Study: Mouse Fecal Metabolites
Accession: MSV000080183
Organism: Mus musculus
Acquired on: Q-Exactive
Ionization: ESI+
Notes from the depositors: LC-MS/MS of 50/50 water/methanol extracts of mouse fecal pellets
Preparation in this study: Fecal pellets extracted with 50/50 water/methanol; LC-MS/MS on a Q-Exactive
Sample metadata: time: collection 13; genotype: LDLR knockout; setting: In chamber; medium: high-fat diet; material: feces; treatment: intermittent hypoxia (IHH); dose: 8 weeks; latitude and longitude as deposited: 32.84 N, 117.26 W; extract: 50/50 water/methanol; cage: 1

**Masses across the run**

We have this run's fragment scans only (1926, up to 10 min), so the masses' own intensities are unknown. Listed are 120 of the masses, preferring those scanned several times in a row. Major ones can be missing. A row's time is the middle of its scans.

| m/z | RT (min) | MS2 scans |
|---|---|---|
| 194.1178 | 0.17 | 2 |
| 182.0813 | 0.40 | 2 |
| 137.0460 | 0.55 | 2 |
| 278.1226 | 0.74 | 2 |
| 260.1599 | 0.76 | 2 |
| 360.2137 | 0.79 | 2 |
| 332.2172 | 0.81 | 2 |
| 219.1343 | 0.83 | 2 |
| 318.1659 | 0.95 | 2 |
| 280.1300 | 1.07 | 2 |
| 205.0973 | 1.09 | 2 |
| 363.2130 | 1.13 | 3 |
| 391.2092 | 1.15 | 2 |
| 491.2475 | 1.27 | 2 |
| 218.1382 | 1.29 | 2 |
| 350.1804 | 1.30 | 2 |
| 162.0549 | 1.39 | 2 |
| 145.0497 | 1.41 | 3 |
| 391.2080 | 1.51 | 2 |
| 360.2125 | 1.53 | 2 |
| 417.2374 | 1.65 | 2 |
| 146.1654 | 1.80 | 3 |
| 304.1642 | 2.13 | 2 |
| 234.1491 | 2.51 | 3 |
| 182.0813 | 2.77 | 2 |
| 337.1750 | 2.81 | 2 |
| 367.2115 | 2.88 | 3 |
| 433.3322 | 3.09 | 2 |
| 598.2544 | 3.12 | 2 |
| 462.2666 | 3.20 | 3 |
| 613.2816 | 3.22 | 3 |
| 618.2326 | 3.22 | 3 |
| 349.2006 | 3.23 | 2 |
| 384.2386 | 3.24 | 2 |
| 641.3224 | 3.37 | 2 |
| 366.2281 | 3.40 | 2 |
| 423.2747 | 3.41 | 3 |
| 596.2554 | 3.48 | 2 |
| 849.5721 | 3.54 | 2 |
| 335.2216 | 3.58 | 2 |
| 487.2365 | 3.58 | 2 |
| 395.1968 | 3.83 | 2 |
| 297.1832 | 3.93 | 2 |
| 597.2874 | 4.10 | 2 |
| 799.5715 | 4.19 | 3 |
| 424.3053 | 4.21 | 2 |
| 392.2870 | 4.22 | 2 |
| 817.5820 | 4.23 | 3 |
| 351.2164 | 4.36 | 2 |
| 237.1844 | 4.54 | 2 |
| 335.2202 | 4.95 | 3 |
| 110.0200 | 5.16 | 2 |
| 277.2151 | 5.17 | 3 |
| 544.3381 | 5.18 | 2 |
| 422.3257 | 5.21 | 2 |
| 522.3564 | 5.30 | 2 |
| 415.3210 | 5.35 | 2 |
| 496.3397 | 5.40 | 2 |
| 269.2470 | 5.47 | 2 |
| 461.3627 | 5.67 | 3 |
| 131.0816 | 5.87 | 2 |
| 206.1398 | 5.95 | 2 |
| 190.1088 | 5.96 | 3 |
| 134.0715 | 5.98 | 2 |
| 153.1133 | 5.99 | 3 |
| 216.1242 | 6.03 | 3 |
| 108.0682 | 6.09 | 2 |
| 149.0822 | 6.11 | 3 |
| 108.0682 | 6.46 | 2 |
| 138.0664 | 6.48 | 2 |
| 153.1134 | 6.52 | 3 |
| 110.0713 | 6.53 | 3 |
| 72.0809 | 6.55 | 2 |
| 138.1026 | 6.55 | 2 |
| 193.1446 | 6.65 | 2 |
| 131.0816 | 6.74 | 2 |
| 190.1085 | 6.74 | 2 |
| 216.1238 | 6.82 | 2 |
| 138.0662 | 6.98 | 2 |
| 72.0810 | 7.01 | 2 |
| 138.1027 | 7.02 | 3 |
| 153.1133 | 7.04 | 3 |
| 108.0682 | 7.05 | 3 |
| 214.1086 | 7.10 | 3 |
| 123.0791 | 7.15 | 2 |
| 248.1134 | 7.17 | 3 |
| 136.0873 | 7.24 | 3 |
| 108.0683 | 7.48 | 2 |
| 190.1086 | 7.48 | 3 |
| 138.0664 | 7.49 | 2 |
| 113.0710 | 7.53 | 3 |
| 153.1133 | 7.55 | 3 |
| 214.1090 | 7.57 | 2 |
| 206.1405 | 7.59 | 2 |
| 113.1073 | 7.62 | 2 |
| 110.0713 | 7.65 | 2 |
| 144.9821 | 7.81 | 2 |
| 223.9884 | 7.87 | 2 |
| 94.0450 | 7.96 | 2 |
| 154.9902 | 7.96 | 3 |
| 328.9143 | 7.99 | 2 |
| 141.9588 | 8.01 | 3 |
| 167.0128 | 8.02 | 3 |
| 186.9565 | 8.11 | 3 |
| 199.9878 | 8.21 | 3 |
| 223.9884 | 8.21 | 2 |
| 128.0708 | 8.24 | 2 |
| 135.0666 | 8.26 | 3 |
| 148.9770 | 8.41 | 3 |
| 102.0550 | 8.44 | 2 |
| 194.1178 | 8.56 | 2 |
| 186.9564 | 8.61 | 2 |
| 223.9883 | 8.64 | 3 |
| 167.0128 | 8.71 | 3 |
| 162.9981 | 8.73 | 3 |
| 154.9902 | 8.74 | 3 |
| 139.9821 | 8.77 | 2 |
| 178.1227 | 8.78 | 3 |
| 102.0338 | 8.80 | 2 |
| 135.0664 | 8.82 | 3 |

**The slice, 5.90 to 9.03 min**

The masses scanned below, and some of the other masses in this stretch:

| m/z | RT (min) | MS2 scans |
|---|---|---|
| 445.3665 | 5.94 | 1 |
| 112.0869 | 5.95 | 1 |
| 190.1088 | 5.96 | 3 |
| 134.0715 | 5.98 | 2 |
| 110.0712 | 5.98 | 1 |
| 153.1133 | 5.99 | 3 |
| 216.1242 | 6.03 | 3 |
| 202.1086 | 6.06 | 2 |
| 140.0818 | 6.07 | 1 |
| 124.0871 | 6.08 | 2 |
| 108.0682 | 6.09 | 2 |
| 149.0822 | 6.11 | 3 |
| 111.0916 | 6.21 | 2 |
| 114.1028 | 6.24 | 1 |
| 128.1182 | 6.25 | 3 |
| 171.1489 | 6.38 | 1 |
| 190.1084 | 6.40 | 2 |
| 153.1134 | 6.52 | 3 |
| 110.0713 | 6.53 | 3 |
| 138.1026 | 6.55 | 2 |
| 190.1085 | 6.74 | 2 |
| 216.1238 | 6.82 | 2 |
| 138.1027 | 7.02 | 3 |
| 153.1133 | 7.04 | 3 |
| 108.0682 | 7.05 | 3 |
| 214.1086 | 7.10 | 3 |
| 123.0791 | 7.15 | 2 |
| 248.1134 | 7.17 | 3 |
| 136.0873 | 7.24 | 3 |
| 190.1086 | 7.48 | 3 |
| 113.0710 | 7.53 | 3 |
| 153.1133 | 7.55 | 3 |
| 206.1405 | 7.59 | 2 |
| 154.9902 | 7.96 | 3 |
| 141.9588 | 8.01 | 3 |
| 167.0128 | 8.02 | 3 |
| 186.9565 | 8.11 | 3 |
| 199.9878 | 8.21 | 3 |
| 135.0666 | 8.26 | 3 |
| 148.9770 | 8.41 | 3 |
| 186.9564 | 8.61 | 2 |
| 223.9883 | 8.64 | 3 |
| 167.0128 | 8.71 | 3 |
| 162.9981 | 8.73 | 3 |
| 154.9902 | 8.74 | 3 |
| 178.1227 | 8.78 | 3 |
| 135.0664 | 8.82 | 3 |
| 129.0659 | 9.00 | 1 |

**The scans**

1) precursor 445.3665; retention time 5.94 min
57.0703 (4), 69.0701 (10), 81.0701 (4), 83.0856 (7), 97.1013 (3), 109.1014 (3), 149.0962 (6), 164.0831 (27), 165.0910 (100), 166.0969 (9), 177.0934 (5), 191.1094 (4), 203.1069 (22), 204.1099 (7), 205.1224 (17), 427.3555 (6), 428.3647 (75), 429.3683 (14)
Composition C29H49O3+; not identified further. Likely class: Prenol lipids.
Annotated peaks:
  69.0701 C5H9+
  83.0856 C6H11+
  149.0962 C10H13O+
  164.0831 C10H12O2+•
  165.0910 C10H13O2+
  203.1069 C13H15O2+
  205.1224 C13H17O2+
  427.3555 C29H47O2+ (H2O lost)
  428.3647 C29H48O2+•

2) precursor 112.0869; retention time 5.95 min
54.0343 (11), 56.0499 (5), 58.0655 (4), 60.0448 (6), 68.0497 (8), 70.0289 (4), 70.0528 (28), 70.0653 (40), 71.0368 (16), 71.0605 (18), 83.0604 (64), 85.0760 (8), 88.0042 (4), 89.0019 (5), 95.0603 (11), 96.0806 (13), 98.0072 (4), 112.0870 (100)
Likely formula C5H9N3 ([M+H]+, ion C5H10N3+).
Annotated peaks:
  54.0343 C3H4N+ (C2H6N2 lost)
  56.0499 C3H6N+ (C2H4N2 lost)
  58.0655 C3H8N+ (C2H2N2 lost)
  68.0497 C4H6N+ (CH4N2 lost)
  70.0653 C4H8N+ (CH2N2 lost)
  71.0605 C3H7N2+ (C2H3N lost)
  83.0604 C4H7N2+ (CH3N lost)
  85.0760 C4H9N2+ (HCN lost)
  95.0603 C5H7N2+ (NH3 lost)
  112.0870 precursor

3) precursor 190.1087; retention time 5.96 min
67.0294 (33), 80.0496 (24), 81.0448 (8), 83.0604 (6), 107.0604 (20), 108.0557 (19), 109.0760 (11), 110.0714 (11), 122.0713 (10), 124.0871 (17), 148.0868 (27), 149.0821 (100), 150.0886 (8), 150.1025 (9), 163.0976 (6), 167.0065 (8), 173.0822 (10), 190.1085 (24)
Composition C9H12N5+; not identified further.
Annotated peaks:
  67.0294 C3H3N2+
  80.0496 C5H6N+
  81.0448 C4H5N2+
  83.0604 C4H7N2+
  107.0604 C6H7N2+ (C3H5N3 lost)
  108.0557 C5H6N3+ (C4H6N2 lost)
  109.0760 C6H9N2+ (C3H3N3 lost)
  110.0714 C5H8N3+ (C4H4N2 lost)
  122.0713 C6H8N3+ (C3H4N2 lost)
  124.0871 C6H10N3+ (C3H2N2 lost)
  148.0868 C8H10N3+ (CH2N2 lost)
  149.0821 C7H9N4+ (C2H3N lost)
  150.1025 C8H12N3+ (CN2 lost)
  163.0976 C8H11N4+ (HCN lost)
  173.0822 C9H9N4+ (NH3 lost)
  190.1085 precursor

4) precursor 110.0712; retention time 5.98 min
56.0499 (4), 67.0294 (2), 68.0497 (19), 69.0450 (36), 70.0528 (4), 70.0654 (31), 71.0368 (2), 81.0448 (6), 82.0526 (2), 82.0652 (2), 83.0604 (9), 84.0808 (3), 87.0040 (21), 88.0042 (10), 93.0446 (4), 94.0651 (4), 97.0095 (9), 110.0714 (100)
Composition C5H8N3+; not identified further.
Annotated peaks:
  56.0499 C3H6N+ (C2H2N2 lost)
  67.0294 C3H3N2+ (C2H5N lost)
  68.0497 C4H6N+ (CH2N2 lost)
  69.0450 C3H5N2+ (C2H3N lost)
  70.0654 C4H8N+ (CN2 lost)
  81.0448 C4H5N2+ (CH3N lost)
  83.0604 C4H7N2+ (HCN lost)
  93.0446 C5H5N2+ (NH3 lost)
  110.0714 precursor

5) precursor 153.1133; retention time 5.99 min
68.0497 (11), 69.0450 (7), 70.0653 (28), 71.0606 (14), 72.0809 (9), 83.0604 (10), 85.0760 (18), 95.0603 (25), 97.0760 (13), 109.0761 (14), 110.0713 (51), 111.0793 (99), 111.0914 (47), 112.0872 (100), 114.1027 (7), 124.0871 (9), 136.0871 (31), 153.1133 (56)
Composition C7H13N4+; not identified further.
Annotated peaks:
  68.0497 C4H6N+ (C3H7N3 lost)
  69.0450 C3H5N2+ (C4H8N2 lost)
  70.0653 C4H8N+ (C3H5N3 lost)
  71.0606 C3H7N2+ (C4H6N2 lost)
  72.0809 C4H10N+ (C3H3N3 lost)
  83.0604 C4H7N2+ (C3H6N2 lost)
  85.0760 C4H9N2+ (C3H4N2 lost)
  95.0603 C5H7N2+ (C2H6N2 lost)
  97.0760 C5H9N2+ (C2H4N2 lost)
  109.0761 C6H9N2+ (CH4N2 lost)
  110.0713 C5H8N3+ (C2H5N lost)
  111.0914 C6H11N2+ (CH2N2 lost)
  112.0872 C5H10N3+ (C2H3N lost)
  114.1027 C5H12N3+ (C2HN lost)
  124.0871 C6H10N3+ (CH3N lost)
  136.0871 C7H10N3+ (NH3 lost)
  153.1133 precursor

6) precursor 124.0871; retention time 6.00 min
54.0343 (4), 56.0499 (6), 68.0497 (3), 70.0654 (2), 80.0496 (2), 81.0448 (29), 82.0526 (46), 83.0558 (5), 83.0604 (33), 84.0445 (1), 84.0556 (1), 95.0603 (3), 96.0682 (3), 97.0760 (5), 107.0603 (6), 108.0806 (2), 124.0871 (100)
Composition C6H10N3+; not identified further.
Annotated peaks:
  54.0343 C3H4N+ (C3H6N2 lost)
  56.0499 C3H6N+ (C3H4N2 lost)
  68.0497 C4H6N+ (C2H4N2 lost)
  70.0654 C4H8N+ (C2H2N2 lost)
  80.0496 C5H6N+ (CH4N2 lost)
  81.0448 C4H5N2+ (C2H5N lost)
  83.0604 C4H7N2+ (C2H3N lost)
  95.0603 C5H7N2+ (CH3N lost)
  97.0760 C5H9N2+ (HCN lost)
  107.0603 C6H7N2+ (NH3 lost)
  124.0871 precursor

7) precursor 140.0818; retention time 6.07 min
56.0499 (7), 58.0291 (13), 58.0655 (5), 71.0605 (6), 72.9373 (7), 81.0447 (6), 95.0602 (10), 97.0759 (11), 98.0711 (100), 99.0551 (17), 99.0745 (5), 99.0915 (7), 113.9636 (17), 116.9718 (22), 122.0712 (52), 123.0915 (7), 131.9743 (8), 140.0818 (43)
Composition C6H10N3O+; not identified further.
Annotated peaks:
  56.0499 C3H6N+ (C3H4N2O lost)
  58.0291 C2H4NO+ (C4H6N2 lost)
  58.0655 C3H8N+ (C3H2N2O lost)
  71.0605 C3H7N2+ (C3H3NO lost)
  81.0447 C4H5N2+ (C2H5NO lost)
  95.0602 C5H7N2+ (CH3NO lost)
  97.0759 C5H9N2+ (HNCO lost)
  98.0711 C4H8N3+ (C2H2O lost)
  99.0551 C4H7N2O+ (C2H3N lost)
  122.0712 C6H8N3+ (H2O lost)
  140.0818 precursor

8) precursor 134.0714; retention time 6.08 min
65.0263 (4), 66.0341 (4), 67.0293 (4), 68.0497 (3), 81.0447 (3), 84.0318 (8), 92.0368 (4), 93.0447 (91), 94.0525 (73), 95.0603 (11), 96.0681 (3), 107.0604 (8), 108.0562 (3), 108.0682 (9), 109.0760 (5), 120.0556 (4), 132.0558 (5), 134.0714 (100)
Composition C7H8N3+; not identified further.
Annotated peaks:
  66.0341 C4H4N+ (C3H4N2 lost)
  93.0447 C5H5N2+ (C2H3N lost)
  94.0525 C5H6N2+•
  95.0603 C5H7N2+ (C2HN lost)
  107.0604 C6H7N2+ (HCN lost)
  120.0556 C6H6N3+ (CH2 lost)
  134.0714 precursor

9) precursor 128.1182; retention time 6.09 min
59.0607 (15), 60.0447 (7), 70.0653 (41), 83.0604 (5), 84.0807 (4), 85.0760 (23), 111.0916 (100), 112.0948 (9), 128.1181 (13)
Composition C6H14N3+; not identified further.
Candidates for C6H13N3 [M+H]+, with the chance of each:
  2-(2-methyl-4,5-dihydroimidazol-1-yl)ethanamine, CC1=NCCN1CCN: 0.10
  something else: 0.90
Annotated peaks:
  59.0607 C2H7N2+ (C4H7N lost)
  70.0653 C4H8N+ (C2H6N2 lost)
  83.0604 C4H7N2+ (C2H7N lost)
  84.0807 C5H10N+ (CH4N2 lost)
  85.0760 C4H9N2+ (C2H5N lost)
  111.0916 C6H11N2+ (NH3 lost)
  128.1181 precursor

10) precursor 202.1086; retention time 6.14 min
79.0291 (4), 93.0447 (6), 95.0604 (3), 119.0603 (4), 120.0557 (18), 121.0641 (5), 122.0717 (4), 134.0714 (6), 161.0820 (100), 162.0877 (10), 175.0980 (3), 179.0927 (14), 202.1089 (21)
Composition C10H12N5+; not identified further.
Annotated peaks:
  79.0291 C4H3N2+
  93.0447 C5H5N2+
  120.0557 C6H6N3+ (C4H6N2 lost)
  134.0714 C7H8N3+ (C3H4N2 lost)
  161.0820 C8H9N4+ (C2H3N lost)
  202.1089 precursor

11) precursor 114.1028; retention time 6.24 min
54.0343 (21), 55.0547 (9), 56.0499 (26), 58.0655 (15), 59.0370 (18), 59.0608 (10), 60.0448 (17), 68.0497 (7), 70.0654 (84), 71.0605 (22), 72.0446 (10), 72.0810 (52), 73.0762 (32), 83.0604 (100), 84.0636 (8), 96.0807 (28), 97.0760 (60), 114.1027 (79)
Composition C5H12N3+; not identified further.
Annotated peaks:
  54.0343 C3H4N+ (C2H8N2 lost)
  55.0547 C4H7+ (CH5N3 lost)
  56.0499 C3H6N+ (C2H6N2 lost)
  58.0655 C3H8N+ (C2H4N2 lost)
  59.0608 C2H7N2+ (C3H5N lost)
  68.0497 C4H6N+ (CH6N2 lost)
  70.0654 C4H8N+ (CH4N2 lost)
  71.0605 C3H7N2+ (C2H5N lost)
  72.0810 C4H10N+ (CH2N2 lost)
  73.0762 C3H9N2+ (C2H3N lost)
  83.0604 C4H7N2+ (CH5N lost)
  97.0760 C5H9N2+ (NH3 lost)
  114.1027 precursor

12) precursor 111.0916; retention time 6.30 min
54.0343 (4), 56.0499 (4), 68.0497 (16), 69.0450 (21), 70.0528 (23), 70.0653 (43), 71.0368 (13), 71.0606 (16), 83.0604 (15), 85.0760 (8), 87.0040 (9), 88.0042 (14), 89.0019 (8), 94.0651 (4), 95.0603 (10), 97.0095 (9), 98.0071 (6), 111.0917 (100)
Composition C6H11N2+; not identified further.
Annotated peaks:
  54.0343 C3H4N+ (C3H7N lost)
  56.0499 C3H6N+ (C3H5N lost)
  68.0497 C4H6N+ (C2H5N lost)
  69.0450 C3H5N2+ (C3H6 lost)
  70.0653 C4H8N+ (C2H3N lost)
  71.0606 C3H7N2+ (C3H4 lost)
  83.0604 C4H7N2+ (C2H4 lost)
  85.0760 C4H9N2+ (C2H2 lost)
  94.0651 C6H8N+ (NH3 lost)
  95.0603 C5H7N2+ (CH4 lost)
  111.0917 precursor

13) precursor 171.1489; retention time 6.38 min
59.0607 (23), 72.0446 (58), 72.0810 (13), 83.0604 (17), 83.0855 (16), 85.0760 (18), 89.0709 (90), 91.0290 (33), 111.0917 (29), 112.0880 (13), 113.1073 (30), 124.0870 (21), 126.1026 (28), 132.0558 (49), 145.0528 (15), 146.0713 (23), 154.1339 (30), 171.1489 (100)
Likely formula C9H18N2O ([M+H]+, ion C9H19N2O+).
Candidates for C9H18N2O [M+H]+, with the chance of each:
  3-Cyclohexyl-1,1-dimethylurea, CN(C)C(=O)NC1CCCCC1: 0.14
  something else: 0.86
Annotated peaks:
  59.0607 C2H7N2+
  72.0446 C3H6NO+ (C6H13N lost)
  72.0810 C4H10N+ (C5H9NO lost)
  83.0604 C4H7N2+ (C5H12O lost)
  83.0855 C6H11+ (C3H8N2O lost)
  85.0760 C4H9N2+ (C5H10O lost)
  89.0709 C3H9N2O+ (C6H10 lost)
  111.0917 C6H11N2+ (C3H8O lost)
  113.1073 C6H13N2+ (C3H6O lost)
  171.1489 precursor

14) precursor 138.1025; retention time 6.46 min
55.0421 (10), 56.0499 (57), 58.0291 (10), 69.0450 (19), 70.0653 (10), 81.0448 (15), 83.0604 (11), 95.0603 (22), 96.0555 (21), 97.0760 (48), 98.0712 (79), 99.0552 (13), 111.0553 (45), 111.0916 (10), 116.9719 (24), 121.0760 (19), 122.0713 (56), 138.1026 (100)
Composition C7H12N3+; not identified further.
Annotated peaks:
  56.0499 C3H6N+ (C4H6N2 lost)
  69.0450 C3H5N2+ (C4H7N lost)
  70.0653 C4H8N+ (C3H4N2 lost)
  81.0448 C4H5N2+ (C3H7N lost)
  83.0604 C4H7N2+ (C3H5N lost)
  95.0603 C5H7N2+ (C2H5N lost)
  96.0555 C4H6N3+ (C3H6 lost)
  97.0760 C5H9N2+ (C2H3N lost)
  98.0712 C4H8N3+ (C3H4 lost)
  111.0916 C6H11N2+ (HCN lost)
  121.0760 C7H9N2+ (NH3 lost)
  122.0713 C6H8N3+ (CH4 lost)
  138.1026 precursor

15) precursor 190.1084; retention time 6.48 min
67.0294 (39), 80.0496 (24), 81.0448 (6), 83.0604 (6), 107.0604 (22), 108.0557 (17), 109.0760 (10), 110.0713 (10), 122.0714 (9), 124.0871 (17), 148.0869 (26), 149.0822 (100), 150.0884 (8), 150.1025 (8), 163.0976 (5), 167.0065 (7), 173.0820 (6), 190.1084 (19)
Composition C9H12N5+; not identified further.
Annotated peaks:
  67.0294 C3H3N2+
  80.0496 C5H6N+
  81.0448 C4H5N2+
  83.0604 C4H7N2+
  107.0604 C6H7N2+ (C3H5N3 lost)
  108.0557 C5H6N3+ (C4H6N2 lost)
  109.0760 C6H9N2+ (C3H3N3 lost)
  110.0713 C5H8N3+ (C4H4N2 lost)
  122.0714 C6H8N3+ (C3H4N2 lost)
  124.0871 C6H10N3+ (C3H2N2 lost)
  148.0869 C8H10N3+ (CH2N2 lost)
  149.0822 C7H9N4+ (C2H3N lost)
  150.1025 C8H12N3+ (CN2 lost)
  163.0976 C8H11N4+ (HCN lost)
  173.0820 C9H9N4+ (NH3 lost)
  190.1084 precursor

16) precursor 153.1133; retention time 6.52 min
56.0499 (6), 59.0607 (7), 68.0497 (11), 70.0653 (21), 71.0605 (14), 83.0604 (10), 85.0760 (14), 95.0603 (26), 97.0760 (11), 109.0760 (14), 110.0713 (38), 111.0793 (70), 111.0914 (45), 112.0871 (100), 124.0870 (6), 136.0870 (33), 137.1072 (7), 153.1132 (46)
Composition C7H13N4+; not identified further.
Annotated peaks:
  56.0499 C3H6N+ (C4H7N3 lost)
  59.0607 C2H7N2+ (C5H6N2 lost)
  68.0497 C4H6N+ (C3H7N3 lost)
  70.0653 C4H8N+ (C3H5N3 lost)
  71.0605 C3H7N2+ (C4H6N2 lost)
  83.0604 C4H7N2+ (C3H6N2 lost)
  85.0760 C4H9N2+ (C3H4N2 lost)
  95.0603 C5H7N2+ (C2H6N2 lost)
  97.0760 C5H9N2+ (C2H4N2 lost)
  109.0760 C6H9N2+ (CH4N2 lost)
  110.0713 C5H8N3+ (C2H5N lost)
  111.0914 C6H11N2+ (CH2N2 lost)
  112.0871 C5H10N3+ (C2H3N lost)
  124.0870 C6H10N3+ (CH3N lost)
  136.0870 C7H10N3+ (NH3 lost)
  153.1132 precursor

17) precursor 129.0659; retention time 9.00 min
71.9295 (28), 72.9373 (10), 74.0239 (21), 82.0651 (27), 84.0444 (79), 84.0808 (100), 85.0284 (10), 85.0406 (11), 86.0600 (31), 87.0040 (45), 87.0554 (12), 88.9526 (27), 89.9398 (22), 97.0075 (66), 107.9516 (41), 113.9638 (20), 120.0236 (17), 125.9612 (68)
Likely formula C5H8N2O2 ([M+H]+, ion C5H9N2O2+). Much of the strong signal is not assigned to this ion.

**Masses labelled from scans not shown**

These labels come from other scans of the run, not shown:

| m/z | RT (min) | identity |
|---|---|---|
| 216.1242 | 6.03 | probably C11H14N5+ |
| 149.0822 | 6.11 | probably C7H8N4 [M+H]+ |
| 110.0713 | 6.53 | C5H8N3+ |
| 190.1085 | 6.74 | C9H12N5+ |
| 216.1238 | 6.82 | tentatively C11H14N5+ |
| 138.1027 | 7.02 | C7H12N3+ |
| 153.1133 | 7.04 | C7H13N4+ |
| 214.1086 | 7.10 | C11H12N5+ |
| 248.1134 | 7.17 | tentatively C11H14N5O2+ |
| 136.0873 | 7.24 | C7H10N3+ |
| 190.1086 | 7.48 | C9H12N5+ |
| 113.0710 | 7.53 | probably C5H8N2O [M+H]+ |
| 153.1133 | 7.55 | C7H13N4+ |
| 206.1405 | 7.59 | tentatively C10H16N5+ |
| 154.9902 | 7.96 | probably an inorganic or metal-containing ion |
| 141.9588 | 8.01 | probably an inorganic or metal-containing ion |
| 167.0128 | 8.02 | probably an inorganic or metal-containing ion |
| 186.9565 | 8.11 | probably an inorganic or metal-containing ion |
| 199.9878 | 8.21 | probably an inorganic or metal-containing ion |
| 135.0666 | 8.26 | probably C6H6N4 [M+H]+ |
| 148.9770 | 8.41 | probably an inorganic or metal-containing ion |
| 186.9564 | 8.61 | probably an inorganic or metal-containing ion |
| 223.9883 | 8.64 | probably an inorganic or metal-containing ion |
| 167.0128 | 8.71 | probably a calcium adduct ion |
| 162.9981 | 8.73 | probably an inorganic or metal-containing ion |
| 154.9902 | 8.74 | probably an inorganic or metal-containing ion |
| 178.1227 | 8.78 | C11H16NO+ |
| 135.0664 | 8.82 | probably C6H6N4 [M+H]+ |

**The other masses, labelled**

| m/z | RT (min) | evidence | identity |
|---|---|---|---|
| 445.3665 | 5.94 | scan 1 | C29H49O3+ |
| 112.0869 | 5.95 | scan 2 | probably C5H9N3 [M+H]+ |
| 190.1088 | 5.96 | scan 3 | C9H12N5+ |
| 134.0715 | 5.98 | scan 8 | C7H8N3+ |
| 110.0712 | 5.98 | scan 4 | C5H8N3+ |
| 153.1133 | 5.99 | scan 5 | C7H13N4+ |
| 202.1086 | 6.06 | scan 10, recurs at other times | C10H12N5+ (perhaps background, or a peak's tail) |
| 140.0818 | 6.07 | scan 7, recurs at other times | C6H10N3O+ (perhaps background, or a peak's tail) |
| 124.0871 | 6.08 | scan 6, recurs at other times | C6H10N3+ (perhaps background, or a peak's tail) |
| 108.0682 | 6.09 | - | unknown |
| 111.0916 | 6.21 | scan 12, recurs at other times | C6H11N2+ (perhaps background, or a peak's tail) |
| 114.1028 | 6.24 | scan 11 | C5H12N3+ |
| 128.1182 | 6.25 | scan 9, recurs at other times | C6H14N3+ (perhaps background, or a peak's tail) |
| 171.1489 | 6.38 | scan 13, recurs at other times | probably C9H18N2O [M+H]+ (perhaps background, or a peak's tail) |
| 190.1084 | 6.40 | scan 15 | C9H12N5+ |
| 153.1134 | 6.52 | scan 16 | C7H13N4+ |
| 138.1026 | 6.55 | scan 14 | C7H12N3+ |
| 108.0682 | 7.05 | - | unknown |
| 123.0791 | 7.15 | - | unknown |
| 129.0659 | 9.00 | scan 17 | probably C5H8N2O2 [M+H]+ (the spectrum may be mixed) |